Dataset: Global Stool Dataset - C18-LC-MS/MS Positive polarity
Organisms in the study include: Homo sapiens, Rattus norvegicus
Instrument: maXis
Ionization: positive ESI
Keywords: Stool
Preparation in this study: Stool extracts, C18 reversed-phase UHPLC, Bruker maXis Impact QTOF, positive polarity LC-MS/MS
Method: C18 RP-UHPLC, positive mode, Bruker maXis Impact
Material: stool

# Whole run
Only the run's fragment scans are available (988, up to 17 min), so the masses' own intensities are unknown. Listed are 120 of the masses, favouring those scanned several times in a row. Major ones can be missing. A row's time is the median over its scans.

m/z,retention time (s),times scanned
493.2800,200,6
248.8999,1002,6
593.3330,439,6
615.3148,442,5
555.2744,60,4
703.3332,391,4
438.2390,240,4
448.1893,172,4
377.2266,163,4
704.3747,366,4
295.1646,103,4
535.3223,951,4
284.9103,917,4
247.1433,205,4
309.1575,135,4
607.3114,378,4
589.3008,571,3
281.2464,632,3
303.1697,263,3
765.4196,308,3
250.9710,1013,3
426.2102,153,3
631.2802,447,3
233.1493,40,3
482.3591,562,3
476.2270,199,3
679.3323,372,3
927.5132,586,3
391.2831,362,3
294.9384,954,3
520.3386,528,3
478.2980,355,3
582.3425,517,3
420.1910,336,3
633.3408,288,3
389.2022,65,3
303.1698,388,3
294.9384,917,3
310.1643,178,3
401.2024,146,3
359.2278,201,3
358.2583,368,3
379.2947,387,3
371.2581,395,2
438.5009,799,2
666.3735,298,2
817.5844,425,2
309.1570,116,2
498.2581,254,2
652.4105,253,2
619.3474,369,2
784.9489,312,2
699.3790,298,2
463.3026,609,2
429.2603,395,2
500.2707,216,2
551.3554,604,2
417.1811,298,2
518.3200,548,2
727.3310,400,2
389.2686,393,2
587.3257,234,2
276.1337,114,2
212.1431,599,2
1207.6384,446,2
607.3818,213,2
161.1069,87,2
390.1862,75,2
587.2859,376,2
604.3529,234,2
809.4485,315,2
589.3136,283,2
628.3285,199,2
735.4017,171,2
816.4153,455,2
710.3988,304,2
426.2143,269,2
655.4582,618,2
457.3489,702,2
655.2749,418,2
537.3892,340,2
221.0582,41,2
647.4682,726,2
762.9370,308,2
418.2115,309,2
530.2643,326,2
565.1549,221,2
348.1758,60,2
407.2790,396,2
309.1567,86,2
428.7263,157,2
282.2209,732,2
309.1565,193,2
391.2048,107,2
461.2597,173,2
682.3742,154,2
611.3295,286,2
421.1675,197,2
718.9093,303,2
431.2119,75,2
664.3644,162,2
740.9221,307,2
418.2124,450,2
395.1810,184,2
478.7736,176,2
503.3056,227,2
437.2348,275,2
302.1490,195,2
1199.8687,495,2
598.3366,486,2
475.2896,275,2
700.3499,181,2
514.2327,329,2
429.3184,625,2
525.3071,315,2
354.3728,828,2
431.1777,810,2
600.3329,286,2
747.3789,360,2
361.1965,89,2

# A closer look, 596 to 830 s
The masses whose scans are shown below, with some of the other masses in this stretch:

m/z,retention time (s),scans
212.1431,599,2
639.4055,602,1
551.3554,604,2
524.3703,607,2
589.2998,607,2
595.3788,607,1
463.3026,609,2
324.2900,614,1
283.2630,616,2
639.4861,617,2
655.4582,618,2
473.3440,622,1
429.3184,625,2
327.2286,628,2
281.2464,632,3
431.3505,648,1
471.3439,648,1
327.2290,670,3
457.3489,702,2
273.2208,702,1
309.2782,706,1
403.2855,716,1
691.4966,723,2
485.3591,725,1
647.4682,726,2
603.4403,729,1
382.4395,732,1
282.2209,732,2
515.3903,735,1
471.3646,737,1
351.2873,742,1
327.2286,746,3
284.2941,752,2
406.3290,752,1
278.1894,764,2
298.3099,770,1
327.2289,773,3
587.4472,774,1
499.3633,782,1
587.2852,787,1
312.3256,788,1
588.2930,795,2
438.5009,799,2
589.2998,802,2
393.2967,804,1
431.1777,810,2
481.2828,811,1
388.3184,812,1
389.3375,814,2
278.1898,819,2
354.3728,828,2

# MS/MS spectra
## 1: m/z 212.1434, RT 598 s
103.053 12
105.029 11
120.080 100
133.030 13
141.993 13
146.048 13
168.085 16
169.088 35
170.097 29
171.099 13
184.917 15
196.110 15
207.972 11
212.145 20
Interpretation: C15H18N+; most likely C15H17N as [M+H]+. No structure assigned.

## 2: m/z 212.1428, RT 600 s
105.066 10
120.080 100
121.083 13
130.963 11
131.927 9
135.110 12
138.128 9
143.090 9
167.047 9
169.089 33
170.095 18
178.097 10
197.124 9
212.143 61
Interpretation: C15H18N+; most likely C15H17N as [M+H]+. No structure assigned.
Structure candidates, most likely first:
- pronethalol, CC(C)NCC(O)c1ccc2ccccc2c1 as [M+H-H2O]+, p=0.07
- 4-(1-cyclohexa-2,4-dien-1-ylidenepropan-2-yl)aniline, CC(C=C1C=CC=CC1)c1ccc(N)cc1 as [M+H]+, p=0.04
- other, p=0.89
Assigned peaks:
- 120.080 C8H10N+ (loss of C7H8)
- 170.095 C12H12N+ (loss of C3H6)
- 212.143 C15H18N+ (precursor)

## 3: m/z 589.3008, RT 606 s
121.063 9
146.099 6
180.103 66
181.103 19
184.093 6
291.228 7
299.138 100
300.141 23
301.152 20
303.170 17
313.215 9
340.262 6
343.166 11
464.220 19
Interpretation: Tentative composition C33H41N4O6+. Likely class: Tetrapyrroles and derivatives.
Assigned peaks:
- 291.228 C14H31N2O4+
- 299.138 C17H19N2O3+
- 301.152 C17H21N2O3+
- 303.170 C17H23N2O3+
- 313.215 C21H29O2+
- 340.262 C23H34NO+
- 464.220 C31H30NO3+

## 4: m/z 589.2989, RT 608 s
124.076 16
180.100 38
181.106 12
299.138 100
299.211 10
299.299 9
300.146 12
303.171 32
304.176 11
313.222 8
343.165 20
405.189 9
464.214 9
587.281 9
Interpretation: C33H41N4O6+; most likely C33H40N4O6 as [M+H]+. No structure assigned. This scan alone may not settle the call.
Assigned peaks:
- 124.076 C7H10NO+
- 180.100 C8H12N4O+•
- 299.138 C17H19N2O3+
- 299.211 C19H27N2O+
- 300.146 C17H20N2O3+•
- 303.171 C17H23N2O3+
- 313.222 C15H29N4O3+
- 343.165 C19H23N2O4+
- 405.189 C23H25N4O3+
- 464.214 C26H30N3O5+

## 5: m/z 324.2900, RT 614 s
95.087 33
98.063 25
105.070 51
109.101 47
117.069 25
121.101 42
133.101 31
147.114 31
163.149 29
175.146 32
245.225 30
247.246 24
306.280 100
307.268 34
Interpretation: The ion is C20H38NO2+. This scan alone may not settle the call.

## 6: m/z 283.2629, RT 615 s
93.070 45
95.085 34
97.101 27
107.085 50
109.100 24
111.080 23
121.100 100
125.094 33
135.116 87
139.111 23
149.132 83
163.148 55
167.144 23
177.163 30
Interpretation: C18H35O2+; most likely C18H34O2 as [M+H]+. No structure assigned.
Assigned peaks:
- 93.070 C7H9+
- 95.085 C7H11+
- 97.101 C7H13+
- 107.085 C8H11+
- 109.100 C8H13+
- 111.080 C7H11O+
- 121.100 C9H13+
- 135.116 C10H15+
- 139.111 C9H15O+
- 149.132 C11H17+

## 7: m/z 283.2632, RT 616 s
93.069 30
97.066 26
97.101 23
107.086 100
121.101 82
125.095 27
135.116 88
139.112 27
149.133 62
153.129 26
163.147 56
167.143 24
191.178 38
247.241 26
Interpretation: C18H35O2+; most likely C18H34O2 as [M+H]+. No structure assigned.
Assigned peaks:
- 93.069 C7H9+
- 97.101 C7H13+
- 107.086 C8H11+
- 121.101 C9H13+
- 125.095 C8H13O+
- 135.116 C10H15+
- 139.112 C9H15O+
- 149.133 C11H17+
- 167.143 C11H19O+
- 247.241 C18H31+ (loss of 2 H2O)

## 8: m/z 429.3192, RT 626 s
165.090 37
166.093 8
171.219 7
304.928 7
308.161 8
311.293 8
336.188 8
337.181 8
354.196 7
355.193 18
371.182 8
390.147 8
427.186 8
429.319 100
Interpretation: Unknown.

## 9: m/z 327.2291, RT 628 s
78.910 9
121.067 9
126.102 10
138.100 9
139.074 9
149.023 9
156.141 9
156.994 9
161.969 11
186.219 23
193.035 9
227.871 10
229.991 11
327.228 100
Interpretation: Tentative composition C20H32NaO2+. This scan alone may not settle the call.

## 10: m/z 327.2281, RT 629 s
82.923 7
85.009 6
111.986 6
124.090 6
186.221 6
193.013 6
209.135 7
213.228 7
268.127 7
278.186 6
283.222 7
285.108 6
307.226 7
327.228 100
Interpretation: Tentative composition C20H32NaO2+. This scan alone may not settle the call.

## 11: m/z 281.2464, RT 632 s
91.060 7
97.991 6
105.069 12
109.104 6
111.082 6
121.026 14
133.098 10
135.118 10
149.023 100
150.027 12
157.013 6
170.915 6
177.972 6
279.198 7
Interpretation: The ion is C18H33O2+. This scan alone may not settle the call. Some main peaks are unassigned, so the spectrum may be mixed.

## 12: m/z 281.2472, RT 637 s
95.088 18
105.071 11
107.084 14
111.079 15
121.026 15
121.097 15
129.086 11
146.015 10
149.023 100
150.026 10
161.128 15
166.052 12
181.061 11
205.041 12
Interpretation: The ion is C18H33O2+. This scan alone may not settle the call. Some main peaks are unassigned, so the spectrum may be mixed.

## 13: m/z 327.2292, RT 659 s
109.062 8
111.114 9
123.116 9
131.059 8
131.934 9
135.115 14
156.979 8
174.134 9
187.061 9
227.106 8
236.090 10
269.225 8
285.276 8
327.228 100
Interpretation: Tentative composition C20H32NaO2+. This scan alone may not settle the call.

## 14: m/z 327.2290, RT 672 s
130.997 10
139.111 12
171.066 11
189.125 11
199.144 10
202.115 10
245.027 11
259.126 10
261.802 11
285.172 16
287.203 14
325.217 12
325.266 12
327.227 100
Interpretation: Tentative composition C20H32NaO2+.

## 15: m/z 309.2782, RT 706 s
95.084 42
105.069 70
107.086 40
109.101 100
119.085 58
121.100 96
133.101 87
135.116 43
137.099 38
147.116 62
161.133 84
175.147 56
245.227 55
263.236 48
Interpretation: C20H37O2+; most likely C20H36O2 as [M+H]+. No structure assigned. Likely class: Fatty Acyls.
Assigned peaks:
- 95.084 C7H11+
- 105.069 C8H9+
- 107.086 C8H11+
- 109.101 C8H13+
- 119.085 C9H11+
- 121.100 C9H13+
- 133.101 C10H13+
- 135.116 C10H15+
- 147.116 C11H15+
- 161.133 C12H17+
- 263.236 C18H31O+ (loss of C2H6O)

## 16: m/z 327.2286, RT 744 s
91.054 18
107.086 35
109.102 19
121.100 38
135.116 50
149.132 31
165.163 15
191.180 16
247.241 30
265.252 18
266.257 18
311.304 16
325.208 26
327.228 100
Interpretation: Tentative composition C20H32NaO2+.

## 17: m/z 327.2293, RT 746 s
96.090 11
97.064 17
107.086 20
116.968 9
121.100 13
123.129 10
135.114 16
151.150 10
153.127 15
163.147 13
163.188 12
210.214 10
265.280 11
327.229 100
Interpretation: Tentative composition C20H32NaO2+.

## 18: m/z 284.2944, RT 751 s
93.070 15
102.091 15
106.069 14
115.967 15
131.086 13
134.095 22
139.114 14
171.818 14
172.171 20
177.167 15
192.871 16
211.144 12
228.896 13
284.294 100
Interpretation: The ion is C18H38NO+. Some main peaks are unassigned, so the spectrum may be mixed.

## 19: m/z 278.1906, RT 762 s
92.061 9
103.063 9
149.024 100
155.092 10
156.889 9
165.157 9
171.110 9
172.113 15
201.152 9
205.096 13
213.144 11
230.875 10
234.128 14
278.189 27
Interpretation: Tentative composition C20H24N+. This scan alone may not settle the call. Some main peaks are unassigned, so the spectrum may be mixed.

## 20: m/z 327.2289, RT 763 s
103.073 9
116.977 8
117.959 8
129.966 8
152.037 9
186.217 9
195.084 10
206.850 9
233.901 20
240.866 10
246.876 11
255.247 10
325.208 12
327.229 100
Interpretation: Tentative composition C20H32NaO2+. This scan alone may not settle the call.

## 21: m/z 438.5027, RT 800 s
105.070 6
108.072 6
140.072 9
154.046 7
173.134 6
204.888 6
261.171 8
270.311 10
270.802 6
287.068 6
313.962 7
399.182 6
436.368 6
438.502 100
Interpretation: Tentative composition C30H64N+. This scan alone may not settle the call.

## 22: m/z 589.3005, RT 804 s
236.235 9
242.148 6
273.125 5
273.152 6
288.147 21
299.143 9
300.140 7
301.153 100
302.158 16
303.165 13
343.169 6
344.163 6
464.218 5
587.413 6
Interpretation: C33H41N4O6+; most likely C33H40N4O6 as [M+H]+. No structure assigned. This scan alone may not settle the call.
Structure candidates for C33H40N4O6 [M+H]+, most likely first:
- CCC1=C(C)C(=Cc2[nH]c(Cc3[nH]c(C=C4NC(=O)C(CC)=C4C)c(C)c3CCC(=O)O)c(CCC(=O)O)c2C)NC1=O, p=0.18
- CCC1=C(C)C(=Cc2[nH]c(Cc3[nH]c(C=C4NC(=O)C(C)=C4CC)c(C)c3CCC(=O)O)c(CCC(=O)O)c2C)NC1=O, p=0.14
- CCC1=C(C)C(=O)N=C1Cc1[nH]c(Cc2[nH]c(CC3=NC(=O)C(C)=C3CC)c(C)c2CCC(=O)O)c(CCC(=O)O)c1C, p=0.05
- CCC1=C(C)C(=O)NC1=Cc1[nH]c(Cc2[nH]c(CC3=NC(=O)C(C)=C3CC)c(CCC(=O)O)c2C)c(C)c1CCC(=O)O, p=0.03
- other, p=0.60
Assigned peaks:
- 236.235 C16H30N+
- 242.148 C11H20N3O3+
- 288.147 C19H18N3+
- 299.143 C22H19O+
- 301.153 C17H21N2O3+
- 303.165 C12H23N4O5+
- 343.169 C24H23O2+
- 344.163 C23H22NO2+

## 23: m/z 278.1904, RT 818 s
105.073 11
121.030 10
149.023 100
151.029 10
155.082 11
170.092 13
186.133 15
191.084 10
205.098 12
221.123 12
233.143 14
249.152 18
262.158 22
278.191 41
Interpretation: Tentative composition C20H24N+. This scan alone may not settle the call. Some main peaks are unassigned, so the spectrum may be mixed.

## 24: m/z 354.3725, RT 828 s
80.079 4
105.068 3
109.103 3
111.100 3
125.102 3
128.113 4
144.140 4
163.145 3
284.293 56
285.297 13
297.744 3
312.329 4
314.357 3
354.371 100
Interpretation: C23H48NO+; most likely C23H47NO as [M+H]+. No structure assigned.
Assigned peaks:
- 284.293 C18H38NO+ (loss of C5H10)
- 354.371 C23H48NO+ (precursor)

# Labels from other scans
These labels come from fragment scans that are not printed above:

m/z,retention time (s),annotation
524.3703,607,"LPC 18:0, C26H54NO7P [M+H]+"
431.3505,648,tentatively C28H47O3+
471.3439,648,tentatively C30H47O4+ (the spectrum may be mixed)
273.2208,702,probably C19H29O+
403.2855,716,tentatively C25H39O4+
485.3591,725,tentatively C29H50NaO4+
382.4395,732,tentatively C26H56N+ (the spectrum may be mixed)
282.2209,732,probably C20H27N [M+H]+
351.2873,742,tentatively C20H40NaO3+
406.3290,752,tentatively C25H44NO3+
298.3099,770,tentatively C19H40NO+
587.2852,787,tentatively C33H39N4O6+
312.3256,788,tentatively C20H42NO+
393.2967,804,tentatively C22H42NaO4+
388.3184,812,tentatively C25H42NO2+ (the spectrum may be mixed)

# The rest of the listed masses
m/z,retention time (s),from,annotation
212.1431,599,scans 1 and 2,probably C15H17N [M+H]+
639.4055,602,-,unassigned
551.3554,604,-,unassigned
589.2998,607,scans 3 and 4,probably C33H40N4O6 [M+H]+
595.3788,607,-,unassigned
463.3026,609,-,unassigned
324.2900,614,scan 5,probably C20H38NO2+
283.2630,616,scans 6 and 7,probably C18H34O2 [M+H]+
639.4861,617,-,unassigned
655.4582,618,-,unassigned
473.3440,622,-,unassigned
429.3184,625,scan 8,unassigned
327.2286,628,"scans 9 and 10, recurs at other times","tentatively C20H32NaO2+ (perhaps background, or a peak's tail)"
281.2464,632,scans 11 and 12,probably C18H33O2+ (the spectrum may be mixed)
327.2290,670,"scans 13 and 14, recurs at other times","tentatively C20H32NaO2+ (perhaps background, or a peak's tail)"
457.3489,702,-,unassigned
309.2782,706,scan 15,probably C20H36O2 [M+H]+
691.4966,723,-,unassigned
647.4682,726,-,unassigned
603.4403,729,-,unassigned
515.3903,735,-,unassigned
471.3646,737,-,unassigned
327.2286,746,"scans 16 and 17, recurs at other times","tentatively C20H32NaO2+ (perhaps background, or a peak's tail)"
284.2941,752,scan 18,probably C18H38NO+ (the spectrum may be mixed)
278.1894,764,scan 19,tentatively C20H24N+ (the spectrum may be mixed)
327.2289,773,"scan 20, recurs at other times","tentatively C20H32NaO2+ (perhaps background, or a peak's tail)"
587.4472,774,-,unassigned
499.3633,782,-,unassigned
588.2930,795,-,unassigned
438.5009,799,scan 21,tentatively C30H64N+
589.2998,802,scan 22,probably C33H40N4O6 [M+H]+
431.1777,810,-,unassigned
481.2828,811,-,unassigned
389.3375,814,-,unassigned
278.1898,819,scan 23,tentatively C20H24N+ (the spectrum may be mixed)
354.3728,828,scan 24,probably C23H47NO [M+H]+